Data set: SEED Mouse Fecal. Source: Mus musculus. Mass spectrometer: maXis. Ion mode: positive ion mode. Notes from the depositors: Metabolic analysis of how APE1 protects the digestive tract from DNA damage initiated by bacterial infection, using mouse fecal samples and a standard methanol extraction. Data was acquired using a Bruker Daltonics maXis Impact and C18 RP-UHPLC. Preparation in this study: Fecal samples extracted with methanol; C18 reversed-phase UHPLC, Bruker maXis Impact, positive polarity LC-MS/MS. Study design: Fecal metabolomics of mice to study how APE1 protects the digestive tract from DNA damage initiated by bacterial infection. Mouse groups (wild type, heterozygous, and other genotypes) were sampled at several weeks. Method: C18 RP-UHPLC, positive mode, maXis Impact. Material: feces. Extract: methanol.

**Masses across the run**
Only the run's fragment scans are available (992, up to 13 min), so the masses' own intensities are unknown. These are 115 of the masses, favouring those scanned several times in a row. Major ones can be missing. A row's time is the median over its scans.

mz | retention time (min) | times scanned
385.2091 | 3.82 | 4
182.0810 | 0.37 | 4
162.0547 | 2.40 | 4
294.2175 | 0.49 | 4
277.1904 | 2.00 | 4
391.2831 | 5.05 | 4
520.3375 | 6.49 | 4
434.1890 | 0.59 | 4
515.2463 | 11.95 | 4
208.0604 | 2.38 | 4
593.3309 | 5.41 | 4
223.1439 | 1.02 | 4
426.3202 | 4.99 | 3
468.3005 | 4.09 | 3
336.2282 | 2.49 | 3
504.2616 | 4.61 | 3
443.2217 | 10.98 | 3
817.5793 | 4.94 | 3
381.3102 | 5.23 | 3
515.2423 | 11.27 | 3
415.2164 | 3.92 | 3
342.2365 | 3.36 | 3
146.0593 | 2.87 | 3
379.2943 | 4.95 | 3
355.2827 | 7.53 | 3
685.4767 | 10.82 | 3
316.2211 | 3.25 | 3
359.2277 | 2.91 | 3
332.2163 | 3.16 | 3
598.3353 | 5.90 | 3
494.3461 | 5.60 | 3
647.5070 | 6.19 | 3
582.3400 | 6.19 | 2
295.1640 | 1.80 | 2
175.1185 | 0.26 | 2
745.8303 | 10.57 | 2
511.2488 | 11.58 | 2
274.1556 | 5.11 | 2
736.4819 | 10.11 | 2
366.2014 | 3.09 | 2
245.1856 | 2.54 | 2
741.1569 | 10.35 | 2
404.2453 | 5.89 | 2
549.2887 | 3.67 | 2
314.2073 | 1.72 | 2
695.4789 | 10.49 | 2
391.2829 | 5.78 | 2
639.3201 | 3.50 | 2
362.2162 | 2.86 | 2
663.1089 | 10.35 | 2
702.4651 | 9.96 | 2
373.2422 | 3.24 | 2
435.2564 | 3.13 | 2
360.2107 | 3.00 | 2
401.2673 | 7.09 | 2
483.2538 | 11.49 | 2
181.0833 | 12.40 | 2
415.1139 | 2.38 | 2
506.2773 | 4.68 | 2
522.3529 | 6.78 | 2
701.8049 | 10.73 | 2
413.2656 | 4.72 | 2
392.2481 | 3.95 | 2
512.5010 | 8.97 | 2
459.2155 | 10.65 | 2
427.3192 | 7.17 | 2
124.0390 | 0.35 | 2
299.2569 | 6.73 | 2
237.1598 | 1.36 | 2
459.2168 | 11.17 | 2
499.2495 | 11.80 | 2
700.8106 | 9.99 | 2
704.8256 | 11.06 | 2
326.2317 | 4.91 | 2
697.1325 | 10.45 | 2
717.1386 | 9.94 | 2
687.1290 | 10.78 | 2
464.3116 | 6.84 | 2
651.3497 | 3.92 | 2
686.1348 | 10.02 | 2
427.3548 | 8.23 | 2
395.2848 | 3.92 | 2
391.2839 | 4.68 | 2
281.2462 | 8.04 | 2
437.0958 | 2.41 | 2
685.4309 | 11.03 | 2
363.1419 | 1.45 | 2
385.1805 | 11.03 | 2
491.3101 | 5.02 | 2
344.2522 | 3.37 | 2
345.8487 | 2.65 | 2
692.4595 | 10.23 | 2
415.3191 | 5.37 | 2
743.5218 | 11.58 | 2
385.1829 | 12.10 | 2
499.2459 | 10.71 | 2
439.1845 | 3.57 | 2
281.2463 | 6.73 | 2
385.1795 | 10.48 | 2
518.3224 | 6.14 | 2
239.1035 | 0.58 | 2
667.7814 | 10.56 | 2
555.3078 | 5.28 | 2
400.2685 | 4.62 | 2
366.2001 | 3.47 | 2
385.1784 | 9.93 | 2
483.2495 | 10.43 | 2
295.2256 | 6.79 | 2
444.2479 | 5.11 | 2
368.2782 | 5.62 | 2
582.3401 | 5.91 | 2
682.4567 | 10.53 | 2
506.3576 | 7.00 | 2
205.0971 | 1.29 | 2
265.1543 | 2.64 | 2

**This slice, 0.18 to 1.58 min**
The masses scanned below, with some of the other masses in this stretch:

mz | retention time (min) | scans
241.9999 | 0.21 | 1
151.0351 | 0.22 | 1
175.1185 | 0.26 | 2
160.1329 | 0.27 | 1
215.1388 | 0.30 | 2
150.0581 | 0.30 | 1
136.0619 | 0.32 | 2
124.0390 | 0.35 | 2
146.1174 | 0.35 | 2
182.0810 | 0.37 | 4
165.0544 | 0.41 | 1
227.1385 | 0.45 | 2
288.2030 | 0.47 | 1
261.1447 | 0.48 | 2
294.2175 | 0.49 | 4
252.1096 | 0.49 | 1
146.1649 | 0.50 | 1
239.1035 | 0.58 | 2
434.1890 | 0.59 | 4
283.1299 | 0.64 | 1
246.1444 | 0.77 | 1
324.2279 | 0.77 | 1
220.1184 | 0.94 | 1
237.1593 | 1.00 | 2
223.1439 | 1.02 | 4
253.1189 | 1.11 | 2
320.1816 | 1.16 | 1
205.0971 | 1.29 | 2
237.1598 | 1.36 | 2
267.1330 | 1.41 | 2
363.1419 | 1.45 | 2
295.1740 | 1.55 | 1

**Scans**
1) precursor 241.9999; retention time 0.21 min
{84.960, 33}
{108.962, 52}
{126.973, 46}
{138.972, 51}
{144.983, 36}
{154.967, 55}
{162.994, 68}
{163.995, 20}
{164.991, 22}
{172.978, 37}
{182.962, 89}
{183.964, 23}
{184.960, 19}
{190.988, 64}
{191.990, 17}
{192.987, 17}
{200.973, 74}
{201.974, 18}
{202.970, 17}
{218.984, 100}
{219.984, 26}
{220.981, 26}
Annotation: Likely inorganic or metal-containing ion. Estimated probability 0.80.

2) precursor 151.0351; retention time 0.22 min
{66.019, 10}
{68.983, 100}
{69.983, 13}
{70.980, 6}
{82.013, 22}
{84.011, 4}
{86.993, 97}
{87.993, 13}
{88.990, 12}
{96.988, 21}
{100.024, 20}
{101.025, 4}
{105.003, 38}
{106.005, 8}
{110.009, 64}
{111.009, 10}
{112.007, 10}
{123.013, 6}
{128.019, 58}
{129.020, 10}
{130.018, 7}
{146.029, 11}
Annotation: Probably not a sample metabolite as such: magnesium adduct ion, MgC5H7N2O2+. Estimated probability 0.53.

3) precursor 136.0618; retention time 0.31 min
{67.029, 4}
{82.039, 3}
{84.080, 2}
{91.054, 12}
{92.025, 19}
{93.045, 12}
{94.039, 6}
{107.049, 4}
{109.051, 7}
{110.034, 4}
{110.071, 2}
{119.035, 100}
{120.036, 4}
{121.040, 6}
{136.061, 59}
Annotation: Ion formula C5H6N5+; adduct and structure open. A better scan would help confirm this. Estimated probability 0.90.
Annotated peaks:
- 67.029 = C3H3N2+
- 94.039 = C4H4N3+
- 109.051 = C4H5N4+
- 119.035 = C5H3N4+
- 136.061 = precursor

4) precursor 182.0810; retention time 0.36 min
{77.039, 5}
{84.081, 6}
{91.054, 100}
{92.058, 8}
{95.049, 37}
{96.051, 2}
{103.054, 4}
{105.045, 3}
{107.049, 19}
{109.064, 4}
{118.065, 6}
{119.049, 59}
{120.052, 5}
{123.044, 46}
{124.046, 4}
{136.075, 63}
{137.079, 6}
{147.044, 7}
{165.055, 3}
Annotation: Tyrosine, C9H11NO3, [M+H]+, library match (level 2). SMILES NC(Cc1ccc(O)cc1)C(=O)O.
Annotated peaks:
- 77.039 = C6H5+ phenyl
- 91.054 = C7H7+ benzyl/tropylium
- 95.049 = C6H7O+ (*c1ccc(O)cc1)
- 103.054 = C8H7+
- 107.049 = C7H7O+ hydroxybenzyl
- 109.064 = C7H9O+ (*Cc1ccc(O)cc1)
- 118.065 = C8H8N+
- 119.049 = C8H7O+
- 123.044 = C7H7O2+
- 136.075 = C8H10NO+ tyrosine immonium
- 147.044 = C9H7O2+

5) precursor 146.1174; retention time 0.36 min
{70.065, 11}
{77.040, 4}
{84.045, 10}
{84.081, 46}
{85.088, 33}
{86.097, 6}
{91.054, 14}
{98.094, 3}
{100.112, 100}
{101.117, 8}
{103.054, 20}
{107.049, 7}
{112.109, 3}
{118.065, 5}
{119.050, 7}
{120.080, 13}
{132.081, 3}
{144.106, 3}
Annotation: Ion formula C7H16NO2+; adduct and structure open. A better scan would help confirm this. Estimated probability 0.90.
Annotated peaks:
- 70.065 = C4H8N+
- 84.081 = C5H10N+
- 100.112 = C6H14N+

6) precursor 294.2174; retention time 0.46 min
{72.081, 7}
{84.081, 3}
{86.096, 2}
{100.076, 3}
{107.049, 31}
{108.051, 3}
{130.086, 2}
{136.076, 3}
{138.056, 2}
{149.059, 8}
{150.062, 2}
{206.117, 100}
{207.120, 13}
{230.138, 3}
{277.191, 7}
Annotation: Tentative composition C16H28N3O2+.

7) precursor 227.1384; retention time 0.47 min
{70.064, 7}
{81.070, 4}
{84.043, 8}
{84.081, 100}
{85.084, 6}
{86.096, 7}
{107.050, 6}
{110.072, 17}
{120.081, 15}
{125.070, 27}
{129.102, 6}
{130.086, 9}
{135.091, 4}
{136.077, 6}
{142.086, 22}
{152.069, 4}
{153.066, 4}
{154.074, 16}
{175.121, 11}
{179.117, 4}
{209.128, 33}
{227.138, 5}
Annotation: Ion C11H19N2O3+, likely [M+H]+ of C11H18N2O3; structure open. Estimated probability 0.76.
Annotated peaks:
- 70.064 = C4H8N+
- 84.043 = C4H6NO+
- 84.081 = C5H10N+
- 86.096 = C5H12N+
- 120.081 = C8H10N+
- 125.070 = C6H9N2O+
- 129.102 = C6H13N2O+
- 130.086 = C6H12NO2+
- 142.086 = C7H12NO2+
- 179.117 = C10H15N2O+
- 209.128 = C11H17N2O2+
- 227.138 = precursor

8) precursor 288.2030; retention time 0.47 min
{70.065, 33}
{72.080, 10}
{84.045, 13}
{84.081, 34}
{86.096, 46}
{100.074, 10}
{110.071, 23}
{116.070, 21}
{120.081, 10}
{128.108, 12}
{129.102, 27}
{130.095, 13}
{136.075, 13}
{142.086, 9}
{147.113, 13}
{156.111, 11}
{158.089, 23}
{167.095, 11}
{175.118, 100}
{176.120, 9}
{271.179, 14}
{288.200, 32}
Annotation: Tentative composition C12H26N5O3+. Estimated probability 0.61.
Ranked candidates for C12H25N5O3 [M+H]+:
- LR dipeptide, CC(C)CC(N)C(=O)NC(CCCN=C(N)N)C(=O)O, p=0.37
- isoleucylarginine, CCC(C)C(N)C(=O)NC(CCCN=C(N)N)C(=O)O, p=0.08
- other, p=0.55
Annotated peaks:
- 70.065 = C4H8N+
- 72.080 = C4H10N+
- 86.096 = C5H12N+
- 100.074 = C5H10NO+
- 110.071 = C5H8N3+
- 116.070 = C5H10NO2+
- 120.081 = C8H10N+
- 129.102 = C6H13N2O+
- 136.075 = C8H10NO+
- 142.086 = C7H12NO2+
- 175.118 = C6H15N4O2+
- 288.200 = precursor

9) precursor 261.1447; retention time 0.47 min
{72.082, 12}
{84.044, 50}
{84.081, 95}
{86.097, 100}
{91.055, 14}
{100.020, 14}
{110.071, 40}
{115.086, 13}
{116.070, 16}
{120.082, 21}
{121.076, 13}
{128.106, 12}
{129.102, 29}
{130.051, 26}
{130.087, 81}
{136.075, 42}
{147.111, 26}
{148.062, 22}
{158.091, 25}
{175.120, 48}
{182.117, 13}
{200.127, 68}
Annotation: Ion C11H21N2O5+, likely [M+H]+ of C11H20N2O5; structure open. A better scan would help confirm this. Estimated probability 0.85.
Annotated peaks:
- 84.044 = C4H6NO+
- 84.081 = C5H10N+
- 86.097 = C5H12N+
- 115.086 = C5H11N2O+
- 116.070 = C5H10NO2+
- 128.106 = C7H14NO+
- 129.102 = C6H13N2O+
- 136.075 = C8H10NO+
- 148.062 = C8H8N2O+•
- 182.117 = C10H16NO2+
- 200.127 = C10H18NO3+

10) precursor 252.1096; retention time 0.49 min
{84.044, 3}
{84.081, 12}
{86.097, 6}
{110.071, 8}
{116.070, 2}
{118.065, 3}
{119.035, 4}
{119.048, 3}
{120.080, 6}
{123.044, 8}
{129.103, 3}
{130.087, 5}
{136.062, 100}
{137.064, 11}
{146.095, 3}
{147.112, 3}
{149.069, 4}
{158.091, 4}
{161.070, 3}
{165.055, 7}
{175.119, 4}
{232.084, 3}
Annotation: Ion C10H14N5O3+, likely [M+H]+ of C10H13N5O3; structure open. Estimated probability 0.91.
Annotated peaks:
- 84.081 = C5H10N+
- 110.071 = C5H8N3+
- 120.080 = C8H10N+
- 123.044 = C7H7O2+
- 136.062 = C5H6N5+
- 158.091 = C6H12N3O2+

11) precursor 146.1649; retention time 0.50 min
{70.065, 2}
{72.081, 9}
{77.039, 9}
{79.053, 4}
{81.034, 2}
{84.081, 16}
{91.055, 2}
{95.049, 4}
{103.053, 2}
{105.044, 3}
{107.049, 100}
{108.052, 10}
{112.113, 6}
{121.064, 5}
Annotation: Ion formula C7H20N3+; adduct and structure open. Some main peaks are unassigned, so the spectrum may be mixed.

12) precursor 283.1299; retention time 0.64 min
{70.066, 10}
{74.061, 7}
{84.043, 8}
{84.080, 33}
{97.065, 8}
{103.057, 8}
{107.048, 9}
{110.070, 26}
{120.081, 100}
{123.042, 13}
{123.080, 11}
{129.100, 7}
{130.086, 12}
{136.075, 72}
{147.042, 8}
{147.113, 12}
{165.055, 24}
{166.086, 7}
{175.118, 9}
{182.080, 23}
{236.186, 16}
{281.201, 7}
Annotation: Small ions: 136.075 C8H10NO+, 130.086 C6H12NO2+, 123.080 C8H11O+, 120.081 C8H10N+, 110.070 C5H8N3+, 97.065 C6H9O+, 84.080 C5H10N+, 84.043 C4H6NO+. Often a marker: 136.075 (tyrosine immonium), 120.081 (phenylalanine immonium), 110.070 (histidine immonium); isomers are possible. No confident formula. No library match.

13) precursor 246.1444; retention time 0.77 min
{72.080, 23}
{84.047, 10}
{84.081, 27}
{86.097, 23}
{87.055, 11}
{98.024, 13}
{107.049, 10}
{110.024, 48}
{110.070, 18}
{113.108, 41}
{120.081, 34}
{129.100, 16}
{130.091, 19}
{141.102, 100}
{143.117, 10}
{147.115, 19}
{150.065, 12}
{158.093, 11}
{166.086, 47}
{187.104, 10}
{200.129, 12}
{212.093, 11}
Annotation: Ion formula C10H20N3O4+; adduct and structure open. A better scan would help confirm this.

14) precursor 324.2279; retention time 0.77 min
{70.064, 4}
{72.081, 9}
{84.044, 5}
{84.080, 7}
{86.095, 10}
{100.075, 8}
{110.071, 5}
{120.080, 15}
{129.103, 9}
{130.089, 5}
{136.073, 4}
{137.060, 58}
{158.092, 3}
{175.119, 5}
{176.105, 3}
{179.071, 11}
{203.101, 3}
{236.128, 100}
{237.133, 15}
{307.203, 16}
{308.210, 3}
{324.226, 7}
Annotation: Ion C17H30N3O3+, likely [M+H]+ of C17H29N3O3; structure open. Estimated probability 0.90.
Ranked candidates for C17H29N3O3 [M+H]+:
- COc1cc(CCC(=O)NCCCNCCCCN)ccc1O (in silico), p=0.07
- COc1ccc(CCC(=O)NCCCNCCCCN)cc1O (in silico), p=0.04
- COc1cc(CCC(=O)NCCCCNCCCN)ccc1O (in silico), p=0.03
- other, p=0.86
Annotated peaks:
- 72.081 = C4H10N+
- 84.044 = C4H6NO+
- 84.080 = C5H10N+
- 86.095 = C5H12N+
- 100.075 = C5H10NO+
- 110.071 = C5H8N3+
- 120.080 = C8H10N+
- 137.060 = C8H9O2+
- 236.128 = C13H18NO3+
- 324.226 = precursor

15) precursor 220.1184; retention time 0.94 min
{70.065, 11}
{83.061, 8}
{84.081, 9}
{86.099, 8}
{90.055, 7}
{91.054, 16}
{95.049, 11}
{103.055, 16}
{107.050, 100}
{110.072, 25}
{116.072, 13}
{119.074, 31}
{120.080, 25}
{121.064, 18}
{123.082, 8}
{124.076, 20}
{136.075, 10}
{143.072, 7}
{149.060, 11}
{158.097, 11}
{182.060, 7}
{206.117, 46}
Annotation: Small ions: 83.061 C4H7N2+, 70.065 C4H8N+. No confident formula. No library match.

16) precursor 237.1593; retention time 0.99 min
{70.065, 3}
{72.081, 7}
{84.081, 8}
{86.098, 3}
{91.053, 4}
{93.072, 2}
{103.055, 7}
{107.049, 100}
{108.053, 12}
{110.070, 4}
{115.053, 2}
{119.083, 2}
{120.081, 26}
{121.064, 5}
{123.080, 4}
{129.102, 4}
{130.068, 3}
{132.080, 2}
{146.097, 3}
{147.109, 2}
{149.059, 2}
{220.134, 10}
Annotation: [M+H]+ of C13H20N2O2, probably N-(4-aminobutyl)-3-(4-hydroxyphenyl)propanimidic acid, NCCCCNC(=O)CCc1ccc(O)cc1. Estimated probability 0.71.
Ranked candidates for C13H20N2O2 [M+H]+:
- N-(4-aminobutyl)-3-(4-hydroxyphenyl)propanimidic acid, NCCCCNC(=O)CCc1ccc(O)cc1, p=0.71
- other, p=0.29
Annotated peaks:
- 72.081 = C4H10N+ (*CCCCN)
- 84.081 = C5H10N+
- 103.055 = C8H7+
- 107.049 = C7H7O+ hydroxybenzyl
- 120.081 = C8H10N+
- 121.064 = C8H9O+ (*CCc1ccc(O)cc1)
- 123.080 = C8H11O+ (*CCc1ccc(O)cc1)

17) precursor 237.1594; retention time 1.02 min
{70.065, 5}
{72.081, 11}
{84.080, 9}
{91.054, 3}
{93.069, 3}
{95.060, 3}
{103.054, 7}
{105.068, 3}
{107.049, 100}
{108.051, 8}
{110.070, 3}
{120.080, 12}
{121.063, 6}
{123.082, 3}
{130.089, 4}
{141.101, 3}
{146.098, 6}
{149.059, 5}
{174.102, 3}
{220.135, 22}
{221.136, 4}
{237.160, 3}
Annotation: [M+H]+ of C13H20N2O2, probably N-(4-aminobutyl)-3-(4-hydroxyphenyl)propanimidic acid, NCCCCNC(=O)CCc1ccc(O)cc1. Estimated probability 0.71.
Ranked candidates for C13H20N2O2 [M+H]+:
- N-(4-aminobutyl)-3-(4-hydroxyphenyl)propanimidic acid, NCCCCNC(=O)CCc1ccc(O)cc1, p=0.71
- other, p=0.29
Annotated peaks:
- 70.065 = C4H8N+
- 72.081 = C4H10N+ (*CCCCN)
- 84.080 = C5H10N+
- 103.054 = C8H7+
- 107.049 = C7H7O+ hydroxybenzyl
- 120.080 = C8H10N+
- 149.059 = C9H9O2+ (*C(=O)CCc1ccc(O)cc1)
- 237.160 = precursor

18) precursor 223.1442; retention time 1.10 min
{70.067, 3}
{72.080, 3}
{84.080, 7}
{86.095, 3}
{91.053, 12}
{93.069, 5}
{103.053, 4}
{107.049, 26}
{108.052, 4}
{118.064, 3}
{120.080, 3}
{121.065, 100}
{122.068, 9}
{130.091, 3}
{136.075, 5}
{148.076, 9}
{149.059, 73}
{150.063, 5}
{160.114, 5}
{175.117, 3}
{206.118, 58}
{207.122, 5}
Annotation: Tentative composition C12H19N2O2+. A better scan would help confirm this. Estimated probability 0.86.
Annotated peaks:
- 84.080 = C5H10N+
- 91.053 = C7H7+
- 93.069 = C7H9+
- 107.049 = C7H7O+
- 121.065 = C8H9O+
- 136.075 = C8H10NO+
- 148.076 = C9H10NO+
- 149.059 = C9H9O2+

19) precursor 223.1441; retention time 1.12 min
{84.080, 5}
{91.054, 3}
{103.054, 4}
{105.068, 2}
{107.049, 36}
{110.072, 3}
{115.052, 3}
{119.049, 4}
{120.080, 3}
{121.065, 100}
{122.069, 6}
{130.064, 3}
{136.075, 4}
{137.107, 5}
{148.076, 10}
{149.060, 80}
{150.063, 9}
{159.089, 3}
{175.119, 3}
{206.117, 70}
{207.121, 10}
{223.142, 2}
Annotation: Tentative composition C12H19N2O2+. The call may need more than this one scan. Estimated probability 0.67.
Annotated peaks:
- 84.080 = C5H10N+
- 107.049 = C7H7O+
- 121.065 = C8H9O+
- 136.075 = C8H10NO+
- 137.107 = C8H13N2+
- 148.076 = C9H10NO+
- 149.060 = C9H9O2+
- 206.117 = C12H16NO2+
- 223.142 = precursor

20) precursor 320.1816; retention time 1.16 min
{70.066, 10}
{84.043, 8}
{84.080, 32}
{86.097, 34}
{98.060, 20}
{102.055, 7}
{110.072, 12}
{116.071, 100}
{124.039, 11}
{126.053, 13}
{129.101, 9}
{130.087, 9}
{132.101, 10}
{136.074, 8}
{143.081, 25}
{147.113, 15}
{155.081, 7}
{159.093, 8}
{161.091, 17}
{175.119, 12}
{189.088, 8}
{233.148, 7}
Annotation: Ion C13H26N3O6+, likely [M+H]+ of C13H25N3O6; structure open. Estimated probability 0.87.
Ranked candidates for C13H25N3O6 [M+H]+:
- Ser-Thr-Ile, CCC(C)C(NC(=O)C(NC(=O)C(N)CO)C(C)O)C(=O)O, p=0.14
- Ser-Thr-Leu, CC(C)CC(NC(=O)C(NC(=O)C(N)CO)C(C)O)C(=O)O, p=0.10
- other, p=0.76
Annotated peaks:
- 84.043 = C4H6NO+
- 84.080 = C5H10N+
- 86.097 = C5H12N+
- 98.060 = C5H8NO+
- 102.055 = C4H8NO2+
- 116.071 = C5H10NO2+
- 124.039 = C6H6NO2+
- 129.101 = C6H13N2O+
- 132.101 = C6H14NO2+
- 136.074 = C8H10NO+
- 143.081 = C6H11N2O2+
- 155.081 = C7H11N2O2+
- 161.091 = C6H13N2O3+
- 233.148 = C10H21N2O4+

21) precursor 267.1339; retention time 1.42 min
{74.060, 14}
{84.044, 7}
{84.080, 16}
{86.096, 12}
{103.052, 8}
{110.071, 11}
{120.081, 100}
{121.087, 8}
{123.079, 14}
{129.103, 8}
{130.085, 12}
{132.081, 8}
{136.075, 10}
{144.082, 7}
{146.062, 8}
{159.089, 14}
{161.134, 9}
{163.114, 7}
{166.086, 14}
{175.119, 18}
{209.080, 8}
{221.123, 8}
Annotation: Ion C13H19N2O4+, likely [M+H]+ of C13H18N2O4; structure open. A better scan would help confirm this. Estimated probability 0.77.
Ranked candidates for C13H18N2O4 [M+H]+:
- H-Thr-Phe-OH, CC(O)C(N)C(=O)NC(Cc1ccccc1)C(=O)O, p=0.17
- other, p=0.83
Annotated peaks:
- 74.060 = C3H8NO+
- 84.044 = C4H6NO+
- 84.080 = C5H10N+
- 86.096 = C5H12N+
- 120.081 = C8H10N+
- 123.079 = C8H11O+
- 130.085 = C6H12NO2+
- 132.081 = C9H10N+
- 136.075 = C8H10NO+
- 166.086 = C9H12NO2+
- 209.080 = C11H13O4+

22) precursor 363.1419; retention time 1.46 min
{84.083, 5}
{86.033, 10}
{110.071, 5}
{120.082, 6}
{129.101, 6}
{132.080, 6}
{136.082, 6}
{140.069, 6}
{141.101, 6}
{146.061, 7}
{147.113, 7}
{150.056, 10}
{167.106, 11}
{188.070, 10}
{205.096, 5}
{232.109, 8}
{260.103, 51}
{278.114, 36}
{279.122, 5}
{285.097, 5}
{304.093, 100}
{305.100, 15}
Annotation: Small ions: 141.101 C7H13N2O+, 132.080 C9H10N+. No confident formula. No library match.

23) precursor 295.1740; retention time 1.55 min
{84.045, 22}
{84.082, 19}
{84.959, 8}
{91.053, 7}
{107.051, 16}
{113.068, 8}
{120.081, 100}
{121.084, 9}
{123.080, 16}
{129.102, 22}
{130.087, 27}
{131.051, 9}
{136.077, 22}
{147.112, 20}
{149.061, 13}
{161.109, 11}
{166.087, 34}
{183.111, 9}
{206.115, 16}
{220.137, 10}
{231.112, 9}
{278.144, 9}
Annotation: Small ions: 147.112 C6H15N2O2+, 129.102 C6H13N2O+, 123.080 C8H11O+, 91.053 C7H7+. No confident formula. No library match.

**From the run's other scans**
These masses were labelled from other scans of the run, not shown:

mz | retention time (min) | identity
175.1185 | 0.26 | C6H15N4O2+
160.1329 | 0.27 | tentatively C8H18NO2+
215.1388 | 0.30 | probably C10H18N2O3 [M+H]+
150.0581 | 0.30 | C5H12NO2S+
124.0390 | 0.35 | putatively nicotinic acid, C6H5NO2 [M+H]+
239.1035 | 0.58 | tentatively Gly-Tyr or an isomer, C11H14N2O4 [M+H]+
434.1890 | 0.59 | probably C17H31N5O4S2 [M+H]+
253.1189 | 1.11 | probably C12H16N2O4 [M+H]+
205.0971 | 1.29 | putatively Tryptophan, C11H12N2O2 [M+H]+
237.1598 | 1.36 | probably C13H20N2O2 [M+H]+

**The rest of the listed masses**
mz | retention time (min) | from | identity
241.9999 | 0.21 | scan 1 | probably an inorganic or metal-containing ion
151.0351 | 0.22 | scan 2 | probably a magnesium adduct ion
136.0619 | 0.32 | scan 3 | probably C5H6N5+
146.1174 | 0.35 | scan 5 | probably C7H16NO2+
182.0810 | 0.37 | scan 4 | putatively Tyrosine, C9H11NO3 [M+H]+
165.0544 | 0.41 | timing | probably [M+H-NH3]+ of the molecule that gives 182.0810 (putatively Tyrosine)
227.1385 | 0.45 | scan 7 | probably C11H18N2O3 [M+H]+
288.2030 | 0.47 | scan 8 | tentatively C12H26N5O3+
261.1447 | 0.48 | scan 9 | probably C11H20N2O5 [M+H]+
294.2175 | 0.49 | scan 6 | tentatively C16H28N3O2+
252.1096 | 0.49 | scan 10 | probably C10H13N5O3 [M+H]+
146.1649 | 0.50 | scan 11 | probably C7H20N3+ (the spectrum may be mixed)
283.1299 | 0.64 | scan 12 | unlabelled
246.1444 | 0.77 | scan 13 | probably C10H20N3O4+
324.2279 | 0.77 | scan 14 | probably C17H29N3O3 [M+H]+
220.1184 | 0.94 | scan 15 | unlabelled
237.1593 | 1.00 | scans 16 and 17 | likely N-(4-aminobutyl)-3-(4-hydroxyphenyl)propanimidic acid, C13H20N2O2 [M+H]+
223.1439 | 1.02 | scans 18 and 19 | tentatively C12H19N2O2+
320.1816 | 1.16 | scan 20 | probably C13H25N3O6 [M+H]+
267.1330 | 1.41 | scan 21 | probably C13H18N2O4 [M+H]+
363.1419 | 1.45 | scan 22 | unlabelled
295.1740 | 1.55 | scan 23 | unlabelled

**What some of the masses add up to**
- At 0.37 min, 2 masses probably come from one molecule, putatively Tyrosine (C9H11NO3): 182.0810 [M+H]+ and 165.0544 [M+H-NH3]+.